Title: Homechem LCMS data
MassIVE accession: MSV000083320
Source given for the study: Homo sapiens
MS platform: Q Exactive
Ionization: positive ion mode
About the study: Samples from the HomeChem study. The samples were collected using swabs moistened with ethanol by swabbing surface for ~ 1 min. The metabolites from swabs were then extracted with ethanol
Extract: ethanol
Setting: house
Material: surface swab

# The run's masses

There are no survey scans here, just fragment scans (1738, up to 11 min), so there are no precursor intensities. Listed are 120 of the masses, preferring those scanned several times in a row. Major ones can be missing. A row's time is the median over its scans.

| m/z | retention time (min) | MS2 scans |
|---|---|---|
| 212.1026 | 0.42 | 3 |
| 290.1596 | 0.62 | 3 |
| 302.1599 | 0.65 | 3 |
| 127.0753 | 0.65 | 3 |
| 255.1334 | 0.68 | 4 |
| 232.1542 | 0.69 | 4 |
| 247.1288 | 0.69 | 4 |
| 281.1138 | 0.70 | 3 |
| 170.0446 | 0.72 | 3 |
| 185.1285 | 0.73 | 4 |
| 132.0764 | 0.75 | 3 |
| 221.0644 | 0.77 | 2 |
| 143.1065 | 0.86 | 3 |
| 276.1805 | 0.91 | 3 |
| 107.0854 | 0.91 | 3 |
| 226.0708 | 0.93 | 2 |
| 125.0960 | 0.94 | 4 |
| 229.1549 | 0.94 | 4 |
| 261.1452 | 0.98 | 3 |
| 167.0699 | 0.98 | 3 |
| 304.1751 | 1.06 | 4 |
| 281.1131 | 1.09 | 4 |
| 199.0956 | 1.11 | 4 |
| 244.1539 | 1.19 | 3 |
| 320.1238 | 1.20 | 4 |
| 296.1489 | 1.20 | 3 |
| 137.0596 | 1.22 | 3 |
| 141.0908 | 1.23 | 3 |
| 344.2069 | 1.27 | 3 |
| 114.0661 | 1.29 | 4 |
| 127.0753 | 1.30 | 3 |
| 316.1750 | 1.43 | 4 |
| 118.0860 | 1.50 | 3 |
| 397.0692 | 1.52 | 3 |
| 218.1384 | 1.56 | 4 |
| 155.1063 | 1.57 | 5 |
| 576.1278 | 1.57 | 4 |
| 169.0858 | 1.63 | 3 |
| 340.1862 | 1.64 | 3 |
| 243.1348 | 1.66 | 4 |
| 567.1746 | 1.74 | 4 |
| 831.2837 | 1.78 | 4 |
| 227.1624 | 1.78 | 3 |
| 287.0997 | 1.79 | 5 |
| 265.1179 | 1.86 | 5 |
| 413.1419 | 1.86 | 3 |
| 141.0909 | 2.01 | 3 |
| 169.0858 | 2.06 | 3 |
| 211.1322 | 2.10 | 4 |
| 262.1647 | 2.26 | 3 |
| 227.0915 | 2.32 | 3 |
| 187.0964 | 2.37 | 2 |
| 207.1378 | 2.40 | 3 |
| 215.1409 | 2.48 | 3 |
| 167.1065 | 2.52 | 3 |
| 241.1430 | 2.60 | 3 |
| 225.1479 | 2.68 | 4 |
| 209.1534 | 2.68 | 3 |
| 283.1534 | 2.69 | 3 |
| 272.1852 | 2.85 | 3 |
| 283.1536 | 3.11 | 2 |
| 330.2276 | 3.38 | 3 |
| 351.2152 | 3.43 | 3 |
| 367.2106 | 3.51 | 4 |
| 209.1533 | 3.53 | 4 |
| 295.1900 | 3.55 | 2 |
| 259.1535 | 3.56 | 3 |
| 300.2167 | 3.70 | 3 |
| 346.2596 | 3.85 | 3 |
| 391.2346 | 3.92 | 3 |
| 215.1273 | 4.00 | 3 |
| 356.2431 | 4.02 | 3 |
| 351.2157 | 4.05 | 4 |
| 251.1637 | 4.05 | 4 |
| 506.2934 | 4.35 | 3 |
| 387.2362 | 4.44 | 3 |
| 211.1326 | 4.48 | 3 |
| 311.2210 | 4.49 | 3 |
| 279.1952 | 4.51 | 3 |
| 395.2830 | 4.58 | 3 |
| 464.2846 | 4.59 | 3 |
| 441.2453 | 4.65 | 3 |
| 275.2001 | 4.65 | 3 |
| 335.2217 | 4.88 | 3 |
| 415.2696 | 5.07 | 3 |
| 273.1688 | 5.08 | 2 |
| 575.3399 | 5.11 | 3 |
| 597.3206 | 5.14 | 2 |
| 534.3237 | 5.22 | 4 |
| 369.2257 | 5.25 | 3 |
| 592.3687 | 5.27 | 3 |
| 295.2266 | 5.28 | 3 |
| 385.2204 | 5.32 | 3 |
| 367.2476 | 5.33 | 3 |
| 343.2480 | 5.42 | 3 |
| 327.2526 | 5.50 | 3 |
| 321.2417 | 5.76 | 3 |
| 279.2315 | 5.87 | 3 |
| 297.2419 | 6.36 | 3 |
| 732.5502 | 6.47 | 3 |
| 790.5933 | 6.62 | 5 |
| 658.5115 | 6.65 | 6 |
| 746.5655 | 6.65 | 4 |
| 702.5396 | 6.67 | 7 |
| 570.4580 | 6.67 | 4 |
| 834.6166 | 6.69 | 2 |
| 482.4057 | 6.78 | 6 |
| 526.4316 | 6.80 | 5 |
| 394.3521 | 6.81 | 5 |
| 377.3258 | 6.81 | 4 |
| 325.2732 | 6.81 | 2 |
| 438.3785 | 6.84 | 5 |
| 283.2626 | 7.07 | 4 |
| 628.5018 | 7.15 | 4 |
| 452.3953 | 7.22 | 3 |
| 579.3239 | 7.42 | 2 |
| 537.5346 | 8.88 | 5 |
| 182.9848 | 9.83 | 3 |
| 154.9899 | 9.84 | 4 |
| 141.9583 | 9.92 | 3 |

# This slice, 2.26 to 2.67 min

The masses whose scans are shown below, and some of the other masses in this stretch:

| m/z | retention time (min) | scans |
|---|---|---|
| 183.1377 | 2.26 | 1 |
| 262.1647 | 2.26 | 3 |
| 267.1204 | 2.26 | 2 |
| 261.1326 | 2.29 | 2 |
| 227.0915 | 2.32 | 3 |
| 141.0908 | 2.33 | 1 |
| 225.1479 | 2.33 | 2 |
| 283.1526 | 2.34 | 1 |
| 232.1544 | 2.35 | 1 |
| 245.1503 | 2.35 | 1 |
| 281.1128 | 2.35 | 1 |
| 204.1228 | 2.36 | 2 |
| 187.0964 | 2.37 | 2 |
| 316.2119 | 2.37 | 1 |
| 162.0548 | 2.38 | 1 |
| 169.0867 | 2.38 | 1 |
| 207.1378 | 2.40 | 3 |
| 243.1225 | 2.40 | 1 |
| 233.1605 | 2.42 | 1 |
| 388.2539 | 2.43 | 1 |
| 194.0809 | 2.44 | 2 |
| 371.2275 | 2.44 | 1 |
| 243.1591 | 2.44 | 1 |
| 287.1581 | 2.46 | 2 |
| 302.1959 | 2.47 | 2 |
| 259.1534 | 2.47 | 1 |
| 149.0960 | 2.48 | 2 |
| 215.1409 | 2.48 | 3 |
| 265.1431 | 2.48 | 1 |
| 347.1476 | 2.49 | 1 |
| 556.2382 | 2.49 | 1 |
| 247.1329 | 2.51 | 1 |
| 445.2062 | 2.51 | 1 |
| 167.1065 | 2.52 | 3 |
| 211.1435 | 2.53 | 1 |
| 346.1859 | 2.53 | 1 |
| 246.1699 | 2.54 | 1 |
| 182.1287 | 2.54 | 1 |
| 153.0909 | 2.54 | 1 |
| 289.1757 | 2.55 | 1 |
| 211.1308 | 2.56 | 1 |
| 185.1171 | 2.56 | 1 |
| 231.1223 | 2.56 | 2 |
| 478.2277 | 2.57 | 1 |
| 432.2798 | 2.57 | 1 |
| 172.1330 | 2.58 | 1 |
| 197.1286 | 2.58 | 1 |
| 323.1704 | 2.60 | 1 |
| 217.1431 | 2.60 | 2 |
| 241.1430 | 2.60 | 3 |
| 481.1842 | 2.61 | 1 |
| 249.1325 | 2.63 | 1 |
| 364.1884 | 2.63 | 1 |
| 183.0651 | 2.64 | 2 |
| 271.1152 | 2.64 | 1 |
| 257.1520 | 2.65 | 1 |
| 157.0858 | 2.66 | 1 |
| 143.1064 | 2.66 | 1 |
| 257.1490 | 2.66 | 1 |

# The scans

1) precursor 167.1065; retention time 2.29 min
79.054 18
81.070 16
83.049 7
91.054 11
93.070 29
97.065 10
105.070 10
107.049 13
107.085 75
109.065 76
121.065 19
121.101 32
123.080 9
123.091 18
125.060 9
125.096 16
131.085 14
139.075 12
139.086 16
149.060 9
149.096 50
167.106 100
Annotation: The ion is C10H15O2+.
Annotated peaks: 167.106: C10H15O2+ (precursor); 149.096: C10H13O+ (loss of H2O); 139.075: C8H11O2+ (loss of C2H4); 131.085: C10H11+ (loss of 2 H2O); 125.060: C7H9O2+ (loss of C3H6); 123.080: C8H11O+ (loss of C2H4O); 121.101: C9H13+ (loss of CH2O2); 121.065: C8H9O+ (loss of C2H6O); 109.065: C7H9O+ (loss of C3H6O); 107.085: C8H11+ (loss of C2H4O2); 107.049: C7H7O+ (loss of C3H8O); 105.070: C8H9+ (loss of C2H6O2); 97.065: C6H9O+ (loss of C4H6O); 93.070: C7H9+ (loss of C3H6O2); 91.054: C7H7+ (loss of C3H8O2); 83.049: C5H7O+ (loss of C5H8O); 81.070: C6H9+ (loss of C4H6O2); 79.054: C6H7+ (loss of C4H8O2)

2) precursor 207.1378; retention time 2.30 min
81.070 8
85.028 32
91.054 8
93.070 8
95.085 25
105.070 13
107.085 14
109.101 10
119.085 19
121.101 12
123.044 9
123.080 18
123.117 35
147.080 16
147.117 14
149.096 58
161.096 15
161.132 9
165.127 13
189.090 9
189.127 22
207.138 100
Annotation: The ion is C13H19O2+.
Annotated peaks: 207.138: C13H19O2+ (precursor); 189.127: C13H17O+ (loss of H2O); 165.127: C11H17O+ (loss of C2H2O); 161.132: C12H17+ (loss of CH2O2); 161.096: C11H13O+ (loss of C2H6O); 149.096: C10H13O+ (loss of C3H6O); 147.117: C11H15+ (loss of C2H4O2); 147.080: C10H11O+ (loss of C3H8O); 123.117: C9H15+ (loss of C4H4O2); 123.080: C8H11O+ (loss of C5H8O); 123.044: C7H7O2+ (loss of C6H12); 121.101: C9H13+ (loss of C4H6O2); 119.085: C9H11+ (loss of C4H8O2); 109.101: C8H13+ (loss of C5H6O2); 107.085: C8H11+; 105.070: C8H9+; 95.085: C7H11+; 93.070: C7H9+; 91.054: C7H7+; 85.028: C4H5O2+; 81.070: C6H9+

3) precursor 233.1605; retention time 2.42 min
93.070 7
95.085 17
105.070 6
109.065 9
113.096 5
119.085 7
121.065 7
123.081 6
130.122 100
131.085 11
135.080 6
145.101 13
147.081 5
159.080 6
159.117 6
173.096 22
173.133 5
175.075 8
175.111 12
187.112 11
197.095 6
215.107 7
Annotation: Fragments with one fitting formula: 130.122 C7H16NO+, 113.096 C7H13O+, 95.085 C7H11+.

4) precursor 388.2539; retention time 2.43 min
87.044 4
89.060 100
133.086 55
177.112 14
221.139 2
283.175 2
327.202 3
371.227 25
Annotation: [M+NH4]+ of C16H34O9: Octaethylene glycol, OCCOCCOCCOCCOCCOCCOCCOCCO. Likely class: Organooxygen compounds.
Structure candidates for C16H34O9 [M+NH4]+, most likely first: Octaethylene glycol, OCCOCCOCCOCCOCCOCCOCCOCCO: 0.92; something else: 0.08
Annotated peaks: 371.227: C16H35O9+ (loss of NH3); 177.112: C8H17O4+; 133.086: C6H13O3+; 89.060: C4H9O2+

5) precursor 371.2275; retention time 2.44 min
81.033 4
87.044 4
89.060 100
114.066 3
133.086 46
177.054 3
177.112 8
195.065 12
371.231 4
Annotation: Appears at about the same time as scan 4, and the two masses fit one molecule, C16H34O9, as [M+NH4]+ there and [M+H]+ here. [M+H]+ of C16H34O9: Octaethylene glycol, OCCOCCOCCOCCOCCOCCOCCOCCO. Likely class: Organooxygen compounds.
Structure candidates for C16H34O9 [M+H]+, most likely first: Octaethylene glycol, OCCOCCOCCOCCOCCOCCOCCOCCO: 0.91; something else: 0.09
Annotated peaks: 371.231: C16H35O9+ (precursor); 195.065: C10H11O4+; 177.112: C8H17O4+; 133.086: C6H13O3+; 89.060: C4H9O2+; 87.044: C4H7O2+

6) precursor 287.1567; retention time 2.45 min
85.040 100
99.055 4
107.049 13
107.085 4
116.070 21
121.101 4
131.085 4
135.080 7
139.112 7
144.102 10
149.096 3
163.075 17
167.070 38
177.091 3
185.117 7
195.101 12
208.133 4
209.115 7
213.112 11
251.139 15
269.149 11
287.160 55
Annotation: Fragments with one fitting formula: 116.070 C5H10NO2+, 85.040 C3H5N2O+.

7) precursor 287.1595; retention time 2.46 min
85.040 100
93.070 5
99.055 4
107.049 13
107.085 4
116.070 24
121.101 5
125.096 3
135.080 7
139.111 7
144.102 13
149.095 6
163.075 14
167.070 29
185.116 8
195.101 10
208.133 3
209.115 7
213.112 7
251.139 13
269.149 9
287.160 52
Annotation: Ion formula probably C13H23N2O5+. Likely class: Carboxylic acids and derivatives.
Annotated peaks: 287.160: C13H23N2O5+ (precursor); 269.149: C13H21N2O4+ (loss of H2O); 251.139: C13H19N2O3+ (loss of 2 H2O); 213.112: C11H17O4+ (loss of C2H6N2O); 195.101: C11H15O3+ (loss of C2H8N2O2); 185.116: C10H17O3+; 167.070: C9H11O3+; 163.075: C10H11O2+; 149.095: C10H13O+; 144.102: C7H14NO2+; 139.111: C9H15O+; 121.101: C9H13+; 116.070: C5H10NO2+; 107.049: C7H7O+; 93.070: C7H9+; 85.040: C3H5N2O+

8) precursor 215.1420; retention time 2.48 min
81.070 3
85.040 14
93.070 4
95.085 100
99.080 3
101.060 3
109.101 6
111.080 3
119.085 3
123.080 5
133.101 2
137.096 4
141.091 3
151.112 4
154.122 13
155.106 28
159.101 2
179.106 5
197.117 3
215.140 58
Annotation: Fragments with one fitting formula: 109.101 C8H13+, 95.085 C7H11+.

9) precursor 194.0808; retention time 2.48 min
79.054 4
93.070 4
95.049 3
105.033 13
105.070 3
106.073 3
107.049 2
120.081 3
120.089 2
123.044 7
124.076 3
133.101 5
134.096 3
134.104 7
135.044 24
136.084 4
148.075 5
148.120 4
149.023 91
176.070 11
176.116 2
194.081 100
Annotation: Likely formula C10H11NO3 ([M+H]+, ion C10H12NO3+). Likely class: Benzene and substituted derivatives.
Annotated peaks: 194.081: C10H12NO3+ (precursor); 176.070: C10H10NO2+ (loss of H2O); 149.023: C8H5O3+ (loss of C2H7N); 148.075: C9H10NO+ (loss of CH2O2); 135.044: C8H7O2+ (loss of C2H5NO); 123.044: C7H7O2+ (loss of C3H5NO); 105.033: C7H5O+ (loss of C3H7NO2); 93.070: C7H9+; 79.054: C6H7+

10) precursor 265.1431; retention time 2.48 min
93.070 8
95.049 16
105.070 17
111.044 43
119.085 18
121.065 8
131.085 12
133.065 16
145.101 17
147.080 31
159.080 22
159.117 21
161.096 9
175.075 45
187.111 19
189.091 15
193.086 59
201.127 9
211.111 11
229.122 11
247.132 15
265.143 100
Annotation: The ion is C15H21O4+.
Annotated peaks: 265.143: C15H21O4+ (precursor); 247.132: C15H19O3+ (loss of H2O); 229.122: C15H17O2+ (loss of 2 H2O); 211.111: C15H15O+ (loss of 3 H2O); 201.127: C14H17O+ (loss of CH2O2 + H2O); 193.086: C11H13O3+ (loss of C4H8O); 189.091: C12H13O2+ (loss of C3H8O2); 187.111: C13H15O+ (loss of C2H6O3); 175.075: C11H11O2+ (loss of C4H10O2); 161.096: C11H13O+; 159.117: C12H15+; 159.080: C11H11O+; 147.080: C10H11O+; 145.101: C11H13+; 133.065: C9H9O+; 131.085: C10H11+; 121.065: C8H9O+; 119.085: C9H11+; 111.044: C6H7O2+; 105.070: C8H9+; 95.049: C6H7O+; 93.070: C7H9+

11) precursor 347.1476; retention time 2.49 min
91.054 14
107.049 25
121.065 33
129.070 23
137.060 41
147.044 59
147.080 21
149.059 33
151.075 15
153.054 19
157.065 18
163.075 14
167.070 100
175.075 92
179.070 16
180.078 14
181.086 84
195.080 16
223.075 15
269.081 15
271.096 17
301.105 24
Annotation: The ion is C19H23O6+.
Annotated peaks: 301.105: C17H17O5+ (loss of C2H6O); 271.096: C16H15O4+ (loss of C3H8O2); 269.081: C16H13O4+; 195.080: C14H11O+; 181.086: C10H13O3+; 180.078: C10H12O3+•; 179.070: C10H11O3+; 175.075: C11H11O2+; 167.070: C9H11O3+; 163.075: C10H11O2+; 157.065: C11H9O+; 153.054: C8H9O3+; 151.075: C9H11O2+; 149.059: C9H9O2+; 147.080: C10H11O+; 147.044: C9H7O2+; 137.060: C8H9O2+; 129.070: C10H9+; 121.065: C8H9O+; 107.049: C7H7O+; 91.054: C7H7+

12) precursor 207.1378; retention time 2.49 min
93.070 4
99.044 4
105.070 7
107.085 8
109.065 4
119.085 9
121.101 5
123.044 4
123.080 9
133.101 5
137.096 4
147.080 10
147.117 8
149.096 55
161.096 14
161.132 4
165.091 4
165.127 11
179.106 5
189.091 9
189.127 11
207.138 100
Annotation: The ion is C13H19O2+.
Annotated peaks: 207.138: C13H19O2+ (precursor); 189.127: C13H17O+ (loss of H2O); 179.106: C11H15O2+ (loss of C2H4); 165.127: C11H17O+ (loss of C2H2O); 165.091: C10H13O2+ (loss of C3H6); 161.132: C12H17+ (loss of CH2O2); 161.096: C11H13O+ (loss of C2H6O); 149.096: C10H13O+ (loss of C3H6O); 147.117: C11H15+ (loss of C2H4O2); 147.080: C10H11O+ (loss of C3H8O); 137.096: C9H13O+ (loss of C4H6O); 133.101: C10H13+ (loss of C3H6O2); 123.080: C8H11O+ (loss of C5H8O); 123.044: C7H7O2+ (loss of C6H12); 121.101: C9H13+ (loss of C4H6O2); 119.085: C9H11+ (loss of C4H8O2); 109.065: C7H9O+ (loss of C6H10O); 107.085: C8H11+; 105.070: C8H9+; 99.044: C5H7O2+; 93.070: C7H9+

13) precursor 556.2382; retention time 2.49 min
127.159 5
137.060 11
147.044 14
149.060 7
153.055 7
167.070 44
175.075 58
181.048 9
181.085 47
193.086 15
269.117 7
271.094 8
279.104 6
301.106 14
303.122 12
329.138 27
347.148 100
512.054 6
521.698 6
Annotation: Likely formula C26H34O12 ([M+NH4]+, ion C26H38NO12+). Likely class: 2-arylbenzofuran flavonoids.
Annotated peaks: 347.148: C19H23O6+; 329.138: C19H21O5+; 303.122: C17H19O5+; 301.106: C17H17O5+; 269.117: C17H17O3+; 193.086: C11H13O3+; 181.085: C10H13O3+; 181.048: C9H9O4+; 175.075: C11H11O2+; 167.070: C9H11O3+; 153.055: C8H9O3+; 149.060: C9H9O2+; 147.044: C9H7O2+; 137.060: C8H9O2+

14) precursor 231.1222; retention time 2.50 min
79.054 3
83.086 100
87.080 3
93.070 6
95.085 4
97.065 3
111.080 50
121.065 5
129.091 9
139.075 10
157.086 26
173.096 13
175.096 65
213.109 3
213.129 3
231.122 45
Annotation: The ion is C11H19O5+.
Structure candidates for C11H18O5 [M+H]+, most likely first: 8-(oxiran-2-ylmethoxy)-8-oxooctanoic acid, O=C(O)CCCCCCC(=O)OCC1CO1: 0.24; O=C1CCCCCCC(=O)OC(CO)CO1 (in silico): 0.03; something else: 0.73
Annotated peaks: 231.122: C11H19O5+ (precursor); 175.096: C8H15O4+ (loss of C3H4O); 157.086: C8H13O3+ (loss of C3H6O2); 139.075: C8H11O2+ (loss of C3H8O3); 129.091: C7H13O2+; 121.065: C8H9O+; 111.080: C7H11O+; 95.085: C7H11+; 93.070: C7H9+; 83.086: C6H11+

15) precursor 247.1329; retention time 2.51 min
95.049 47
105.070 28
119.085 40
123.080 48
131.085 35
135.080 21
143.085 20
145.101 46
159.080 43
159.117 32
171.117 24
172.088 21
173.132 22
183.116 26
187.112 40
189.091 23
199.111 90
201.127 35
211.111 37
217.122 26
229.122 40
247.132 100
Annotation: The ion is C15H19O3+.
Annotated peaks: 247.132: C15H19O3+ (precursor); 229.122: C15H17O2+ (loss of H2O); 217.122: C14H17O2+ (loss of CH2O); 211.111: C15H15O+ (loss of 2 H2O); 201.127: C14H17O+ (loss of CH2O2); 199.111: C14H15O+ (loss of CH4O2); 189.091: C12H13O2+ (loss of C3H6O); 187.112: C13H15O+ (loss of C2H4O2); 183.116: C14H15+ (loss of CH2O2 + H2O); 173.132: C13H17+ (loss of C2H2O3); 172.088: C12H12O+•; 171.117: C13H15+ (loss of C2H4O3); 159.117: C12H15+ (loss of C3H4O3); 159.080: C11H11O+ (loss of C4H8O2); 145.101: C11H13+; 143.085: C11H11+; 131.085: C10H11+; 123.080: C8H11O+; 119.085: C9H11+; 105.070: C8H9+; 95.049: C6H7O+

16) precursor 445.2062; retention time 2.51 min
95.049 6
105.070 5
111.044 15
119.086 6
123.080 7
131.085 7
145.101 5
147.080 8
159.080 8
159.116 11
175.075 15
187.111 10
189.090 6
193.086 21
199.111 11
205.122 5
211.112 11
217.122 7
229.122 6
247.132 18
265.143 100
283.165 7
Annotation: C21H32O10, [M+H]+, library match (level 2). SMILES CC(C=CC1(O)C2(C)COC1(C)CC(OC1OC(CO)C(O)C(O)C1O)C2)=CC(=O)O A positional isomer or stereoisomer could give the same spectrum. Class: Lipids and lipid-like molecules > Prenol lipids.
Annotated peaks: 265.143: C15H21O4+; 247.132: C15H19O3+; 229.122: C15H17O2+; 217.122: C14H17O2+; 211.112: C15H15O+; 205.122: C13H17O2+; 199.111: C14H15O+; 193.086: C11H13O3+; 189.090: C12H13O2+; 187.111: C13H15O+; 175.075: C11H11O2+; 159.116: C12H15+; 159.080: C11H11O+; 147.080: C10H11O+; 145.101: C11H13+; 131.085: C10H11+; 123.080: C8H11O+; 119.086: C9H11+; 111.044: C6H7O2+; 105.070: C8H9+; 95.049: C6H7O+

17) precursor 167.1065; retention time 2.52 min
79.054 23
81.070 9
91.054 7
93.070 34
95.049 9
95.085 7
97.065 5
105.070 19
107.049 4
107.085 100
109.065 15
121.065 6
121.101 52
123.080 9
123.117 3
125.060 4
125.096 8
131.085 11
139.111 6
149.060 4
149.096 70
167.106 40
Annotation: The ion is C10H15O2+.
Annotated peaks: 167.106: C10H15O2+ (precursor); 149.096: C10H13O+ (loss of H2O); 139.111: C9H15O+ (loss of CO); 131.085: C10H11+ (loss of 2 H2O); 125.060: C7H9O2+ (loss of C3H6); 123.080: C8H11O+ (loss of C2H4O); 121.101: C9H13+ (loss of CH2O2); 121.065: C8H9O+ (loss of C2H6O); 109.065: C7H9O+ (loss of C3H6O); 107.085: C8H11+ (loss of C2H4O2); 107.049: C7H7O+ (loss of C3H8O); 105.070: C8H9+ (loss of C2H6O2); 97.065: C6H9O+ (loss of C4H6O); 95.085: C7H11+ (loss of C3H4O2); 95.049: C6H7O+ (loss of C4H8O); 93.070: C7H9+ (loss of C3H6O2); 91.054: C7H7+ (loss of C3H8O2); 81.070: C6H9+ (loss of C4H6O2); 79.054: C6H7+ (loss of C4H8O2)

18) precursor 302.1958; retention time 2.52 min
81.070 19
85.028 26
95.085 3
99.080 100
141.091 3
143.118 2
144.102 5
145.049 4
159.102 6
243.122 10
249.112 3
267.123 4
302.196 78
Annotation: The ion is C15H28NO5+.
Annotated peaks: 302.196: C15H28NO5+ (precursor); 243.122: C12H19O5+ (loss of C3H9N); 159.102: C8H15O3+; 144.102: C7H14NO2+; 99.080: C6H11O+; 85.028: C4H5O2+; 81.070: C6H9+

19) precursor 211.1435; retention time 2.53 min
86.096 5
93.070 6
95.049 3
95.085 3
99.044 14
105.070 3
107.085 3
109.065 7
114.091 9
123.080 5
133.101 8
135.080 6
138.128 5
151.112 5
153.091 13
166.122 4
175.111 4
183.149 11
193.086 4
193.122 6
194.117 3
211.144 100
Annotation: Likely formula C11H18N2O2 ([M+H]+, ion C11H19N2O2+).
Annotated peaks: 211.144: C11H19N2O2+ (precursor); 194.117: C11H16NO2+ (loss of NH3); 183.149: C10H19N2O+ (loss of CO); 166.122: C10H16NO+ (loss of CH3NO); 153.091: C9H13O2+ (loss of C2H6N2); 151.112: C10H15O+ (loss of CH4N2O); 138.128: C9H16N+ (loss of C2H3NO2); 133.101: C10H13+ (loss of CH6N2O2); 123.080: C8H11O+ (loss of C3H8N2O); 114.091: C6H12NO+ (loss of C5H7NO); 109.065: C7H9O+; 107.085: C8H11+; 105.070: C8H9+; 99.044: C5H7O2+; 95.085: C7H11+; 95.049: C6H7O+; 93.070: C7H9+; 86.096: C5H12N+

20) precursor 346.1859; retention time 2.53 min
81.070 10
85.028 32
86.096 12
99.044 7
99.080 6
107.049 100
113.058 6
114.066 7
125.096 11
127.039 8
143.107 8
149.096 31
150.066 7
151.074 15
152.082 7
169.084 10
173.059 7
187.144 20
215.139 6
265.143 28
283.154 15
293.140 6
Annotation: Likely formula C16H24O7 ([M+NH4]+, ion C16H28NO7+).
Structure candidates for C16H24O7 [M+NH4]+, most likely first: Rhododendrin, CC(CCc1ccc(O)cc1)OC1OC(CO)C(O)C(O)C1O: 0.32; CC(O)CCc1ccc(OC2OC(CO)C(O)C(O)C2O)cc1: 0.18; CC(CCc1ccc(O)cc1)OC1C(O)C(O)OC(CO)C1O: 0.04; something else: 0.46
Annotated peaks: 283.154: C15H23O5+ (loss of CH5NO2); 265.143: C15H21O4+; 173.059: C11H9O2+; 149.096: C10H13O+; 143.107: C8H15O2+; 127.039: C6H7O3+; 107.049: C7H7O+; 99.080: C6H11O+; 99.044: C5H7O2+; 85.028: C4H5O2+; 81.070: C6H9+

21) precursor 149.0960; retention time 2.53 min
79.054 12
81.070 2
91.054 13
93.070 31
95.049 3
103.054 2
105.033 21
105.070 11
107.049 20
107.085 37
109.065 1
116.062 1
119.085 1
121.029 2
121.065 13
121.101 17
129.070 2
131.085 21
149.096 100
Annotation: The ion is C10H13O+.
Annotated peaks: 149.096: C10H13O+ (precursor); 131.085: C10H11+ (loss of H2O); 121.101: C9H13+ (loss of CO); 121.065: C8H9O+ (loss of C2H4); 107.085: C8H11+ (loss of C2H2O); 107.049: C7H7O+ (loss of C3H6); 105.070: C8H9+ (loss of C2H4O); 105.033: C7H5O+ (loss of C3H8); 103.054: C8H7+ (loss of C2H6O); 95.049: C6H7O+ (loss of C4H6); 93.070: C7H9+ (loss of C3H4O); 91.054: C7H7+ (loss of C3H6O); 81.070: C6H9+ (loss of C4H4O); 79.054: C6H7+ (loss of C4H6O)

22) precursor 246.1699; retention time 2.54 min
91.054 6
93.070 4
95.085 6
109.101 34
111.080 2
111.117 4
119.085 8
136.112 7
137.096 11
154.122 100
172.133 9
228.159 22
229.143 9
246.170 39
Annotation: The ion is C12H24NO4+.
Annotated peaks: 246.170: C12H24NO4+ (precursor); 229.143: C12H21O4+ (loss of NH3); 228.159: C12H22NO3+ (loss of H2O); 172.133: C9H18NO2+ (loss of C3H6O2); 154.122: C9H16NO+ (loss of C3H8O3); 137.096: C9H13O+; 136.112: C9H14N+; 119.085: C9H11+; 109.101: C8H13+; 95.085: C7H11+; 91.054: C7H7+

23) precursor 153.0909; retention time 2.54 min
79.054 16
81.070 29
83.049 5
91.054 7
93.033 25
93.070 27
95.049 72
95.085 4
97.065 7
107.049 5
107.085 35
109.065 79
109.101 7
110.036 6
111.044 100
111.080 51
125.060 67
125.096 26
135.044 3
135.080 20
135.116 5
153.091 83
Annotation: The ion is C9H13O2+.
Annotated peaks: 153.091: C9H13O2+ (precursor); 125.060: C7H9O2+ (loss of C2H4); 111.080: C7H11O+ (loss of C2H2O); 111.044: C6H7O2+ (loss of C3H6); 109.101: C8H13+ (loss of CO2); 109.065: C7H9O+ (loss of C2H4O); 107.085: C8H11+ (loss of CH2O2); 107.049: C7H7O+ (loss of C2H6O); 97.065: C6H9O+ (loss of C3H4O); 95.049: C6H7O+ (loss of C3H6O); 93.070: C7H9+ (loss of C2H4O2); 93.033: C6H5O+ (loss of C3H8O); 91.054: C7H7+ (loss of C2H6O2); 83.049: C5H7O+ (loss of C4H6O); 81.070: C6H9+ (loss of C3H4O2); 79.054: C6H7+ (loss of C3H6O2)

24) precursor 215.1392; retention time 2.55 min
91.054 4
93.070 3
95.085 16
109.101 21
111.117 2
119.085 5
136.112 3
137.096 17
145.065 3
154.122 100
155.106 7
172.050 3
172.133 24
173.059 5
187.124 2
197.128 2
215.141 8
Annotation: Tentatively Dethiobiotin, CC1NC(=O)NC1CCCCCC(=O)O or a related isomer (C10H18N2O3, [M+H]+).
Structure candidates for C10H18N2O3 [M+H]+, most likely first: Dethiobiotin, CC1NC(=O)NC1CCCCCC(=O)O: 0.48; 2-[1-[(carbamoylamino)methyl]cyclohexyl]acetic acid, NC(=O)NCC1(CC(=O)O)CCCCC1: 0.11; something else: 0.41
Annotated peaks: 215.141: C10H19N2O3+ (precursor); 172.133: C9H18NO2+ (loss of HNCO); 155.106: C9H15O2+ (loss of CH4N2O); 154.122: C9H16NO+ (loss of CH3NO2); 137.096: C9H13O+ (loss of CH6N2O2); 119.085: C9H11+; 109.101: C8H13+; 95.085: C7H11+; 91.054: C7H7+

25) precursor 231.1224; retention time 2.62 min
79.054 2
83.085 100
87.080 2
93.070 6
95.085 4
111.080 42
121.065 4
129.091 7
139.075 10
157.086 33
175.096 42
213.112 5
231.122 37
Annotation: The ion is C11H19O5+.
Structure candidates for C11H18O5 [M+H]+, most likely first: 8-(oxiran-2-ylmethoxy)-8-oxooctanoic acid, O=C(O)CCCCCCC(=O)OCC1CO1: 0.24; O=C1CCCCCCC(=O)OC(CO)CO1 (in silico): 0.03; something else: 0.73
Annotated peaks: 231.122: C11H19O5+ (precursor); 213.112: C11H17O4+ (loss of H2O); 175.096: C8H15O4+ (loss of C3H4O); 157.086: C8H13O3+ (loss of C3H6O2); 139.075: C8H11O2+ (loss of C3H8O3); 129.091: C7H13O2+; 121.065: C8H9O+; 111.080: C7H11O+; 95.085: C7H11+; 93.070: C7H9+; 83.085: C6H11+

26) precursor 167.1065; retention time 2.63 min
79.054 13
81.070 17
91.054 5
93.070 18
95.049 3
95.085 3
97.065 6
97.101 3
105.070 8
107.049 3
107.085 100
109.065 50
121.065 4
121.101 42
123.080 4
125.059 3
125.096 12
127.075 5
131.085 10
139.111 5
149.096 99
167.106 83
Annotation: The ion is C10H15O2+.
Annotated peaks: 167.106: C10H15O2+ (precursor); 149.096: C10H13O+ (loss of H2O); 139.111: C9H15O+ (loss of CO); 131.085: C10H11+ (loss of 2 H2O); 127.075: C7H11O2+ (loss of C3H4); 123.080: C8H11O+ (loss of C2H4O); 121.101: C9H13+ (loss of CH2O2); 109.065: C7H9O+ (loss of C3H6O); 107.085: C8H11+ (loss of C2H4O2); 105.070: C8H9+ (loss of C2H6O2); 97.065: C6H9O+ (loss of C4H6O); 93.070: C7H9+ (loss of C3H6O2); 91.054: C7H7+ (loss of C3H8O2); 81.070: C6H9+ (loss of C4H6O2); 79.054: C6H7+ (loss of C4H8O2)

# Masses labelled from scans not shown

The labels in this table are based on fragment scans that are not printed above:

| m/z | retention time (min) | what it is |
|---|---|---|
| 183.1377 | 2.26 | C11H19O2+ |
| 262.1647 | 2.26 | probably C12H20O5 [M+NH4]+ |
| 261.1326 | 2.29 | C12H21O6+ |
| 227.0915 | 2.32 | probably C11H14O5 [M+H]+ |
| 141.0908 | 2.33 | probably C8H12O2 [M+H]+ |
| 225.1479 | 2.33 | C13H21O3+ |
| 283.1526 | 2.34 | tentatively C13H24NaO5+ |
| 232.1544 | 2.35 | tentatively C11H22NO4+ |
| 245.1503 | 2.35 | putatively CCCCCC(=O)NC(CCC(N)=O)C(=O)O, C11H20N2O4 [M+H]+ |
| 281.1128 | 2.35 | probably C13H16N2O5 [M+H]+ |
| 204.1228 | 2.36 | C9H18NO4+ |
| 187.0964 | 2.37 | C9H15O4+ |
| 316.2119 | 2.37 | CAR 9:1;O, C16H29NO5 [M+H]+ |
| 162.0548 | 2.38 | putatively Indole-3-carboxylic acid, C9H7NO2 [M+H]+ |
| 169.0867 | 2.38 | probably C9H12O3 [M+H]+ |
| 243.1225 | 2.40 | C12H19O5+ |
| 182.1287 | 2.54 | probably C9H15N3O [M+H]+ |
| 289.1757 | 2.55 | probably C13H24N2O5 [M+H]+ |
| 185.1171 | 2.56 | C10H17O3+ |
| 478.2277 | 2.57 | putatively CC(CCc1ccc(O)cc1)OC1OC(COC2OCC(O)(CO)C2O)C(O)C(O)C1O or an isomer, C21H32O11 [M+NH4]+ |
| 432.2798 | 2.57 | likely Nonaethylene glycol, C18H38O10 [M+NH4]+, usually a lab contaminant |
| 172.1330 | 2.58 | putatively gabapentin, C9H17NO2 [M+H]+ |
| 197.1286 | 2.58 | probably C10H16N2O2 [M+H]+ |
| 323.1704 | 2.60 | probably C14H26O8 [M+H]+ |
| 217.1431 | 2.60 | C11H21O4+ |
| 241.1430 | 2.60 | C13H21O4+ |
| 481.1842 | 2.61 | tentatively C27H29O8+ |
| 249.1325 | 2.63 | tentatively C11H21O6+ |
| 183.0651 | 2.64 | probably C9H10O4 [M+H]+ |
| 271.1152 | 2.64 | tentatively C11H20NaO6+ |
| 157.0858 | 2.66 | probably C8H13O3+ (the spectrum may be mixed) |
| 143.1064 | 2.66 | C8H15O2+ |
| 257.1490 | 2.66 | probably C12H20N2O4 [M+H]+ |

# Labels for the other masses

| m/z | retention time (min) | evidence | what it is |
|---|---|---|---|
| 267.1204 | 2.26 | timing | probably [M+Na]+ of the molecule that gives 262.1647 (C12H20O5) |
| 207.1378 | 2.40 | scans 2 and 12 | C13H19O2+ |
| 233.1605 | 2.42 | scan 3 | unassigned |
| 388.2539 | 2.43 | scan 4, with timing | probably [M+NH4]+ of the molecule that gives 371.2275 (Octaethylene glycol), usually a lab contaminant |
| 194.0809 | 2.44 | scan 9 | probably C10H11NO3 [M+H]+ |
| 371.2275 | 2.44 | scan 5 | Octaethylene glycol, C16H34O9 [M+H]+, usually a lab contaminant |
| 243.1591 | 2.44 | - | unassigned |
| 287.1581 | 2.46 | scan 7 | tentatively C13H23N2O5+ |
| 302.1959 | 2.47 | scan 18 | C15H28NO5+ |
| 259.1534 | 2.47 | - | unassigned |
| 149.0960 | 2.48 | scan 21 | C10H13O+ |
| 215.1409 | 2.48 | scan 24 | tentatively Dethiobiotin or an isomer, C10H18N2O3 [M+H]+ |
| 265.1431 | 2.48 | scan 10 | C15H21O4+ |
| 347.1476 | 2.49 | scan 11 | C19H23O6+ |
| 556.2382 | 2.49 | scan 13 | probably C26H34O12 [M+NH4]+ |
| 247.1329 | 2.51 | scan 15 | C15H19O3+ |
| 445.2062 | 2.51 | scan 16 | putatively CC(C=CC1(O)C2(C)COC1(C)CC(OC1OC(CO)C(O)C(O)C1O)C2)=CC(=O)O or an isomer, C21H32O10 [M+H]+ |
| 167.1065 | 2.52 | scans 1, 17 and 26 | C10H15O2+ |
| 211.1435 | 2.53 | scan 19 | probably C11H18N2O2 [M+H]+ |
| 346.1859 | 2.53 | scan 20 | probably C16H24O7 [M+NH4]+ |
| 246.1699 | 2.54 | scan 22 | C12H24NO4+ |
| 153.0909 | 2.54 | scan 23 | C9H13O2+ |
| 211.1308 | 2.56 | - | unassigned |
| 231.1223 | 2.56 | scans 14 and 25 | C11H19O5+ |
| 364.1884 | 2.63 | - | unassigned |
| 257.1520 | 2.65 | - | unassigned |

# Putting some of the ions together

- At 2.26 min, 2 masses probably come from one molecule, C12H20O5: 262.1647 [M+NH4]+ and 267.1204 [M+Na]+.
- At 2.44 min, 2 masses probably come from one molecule, Octaethylene glycol (C16H34O9), usually a lab contaminant: 371.2275 [M+H]+ and 388.2539 [M+NH4]+.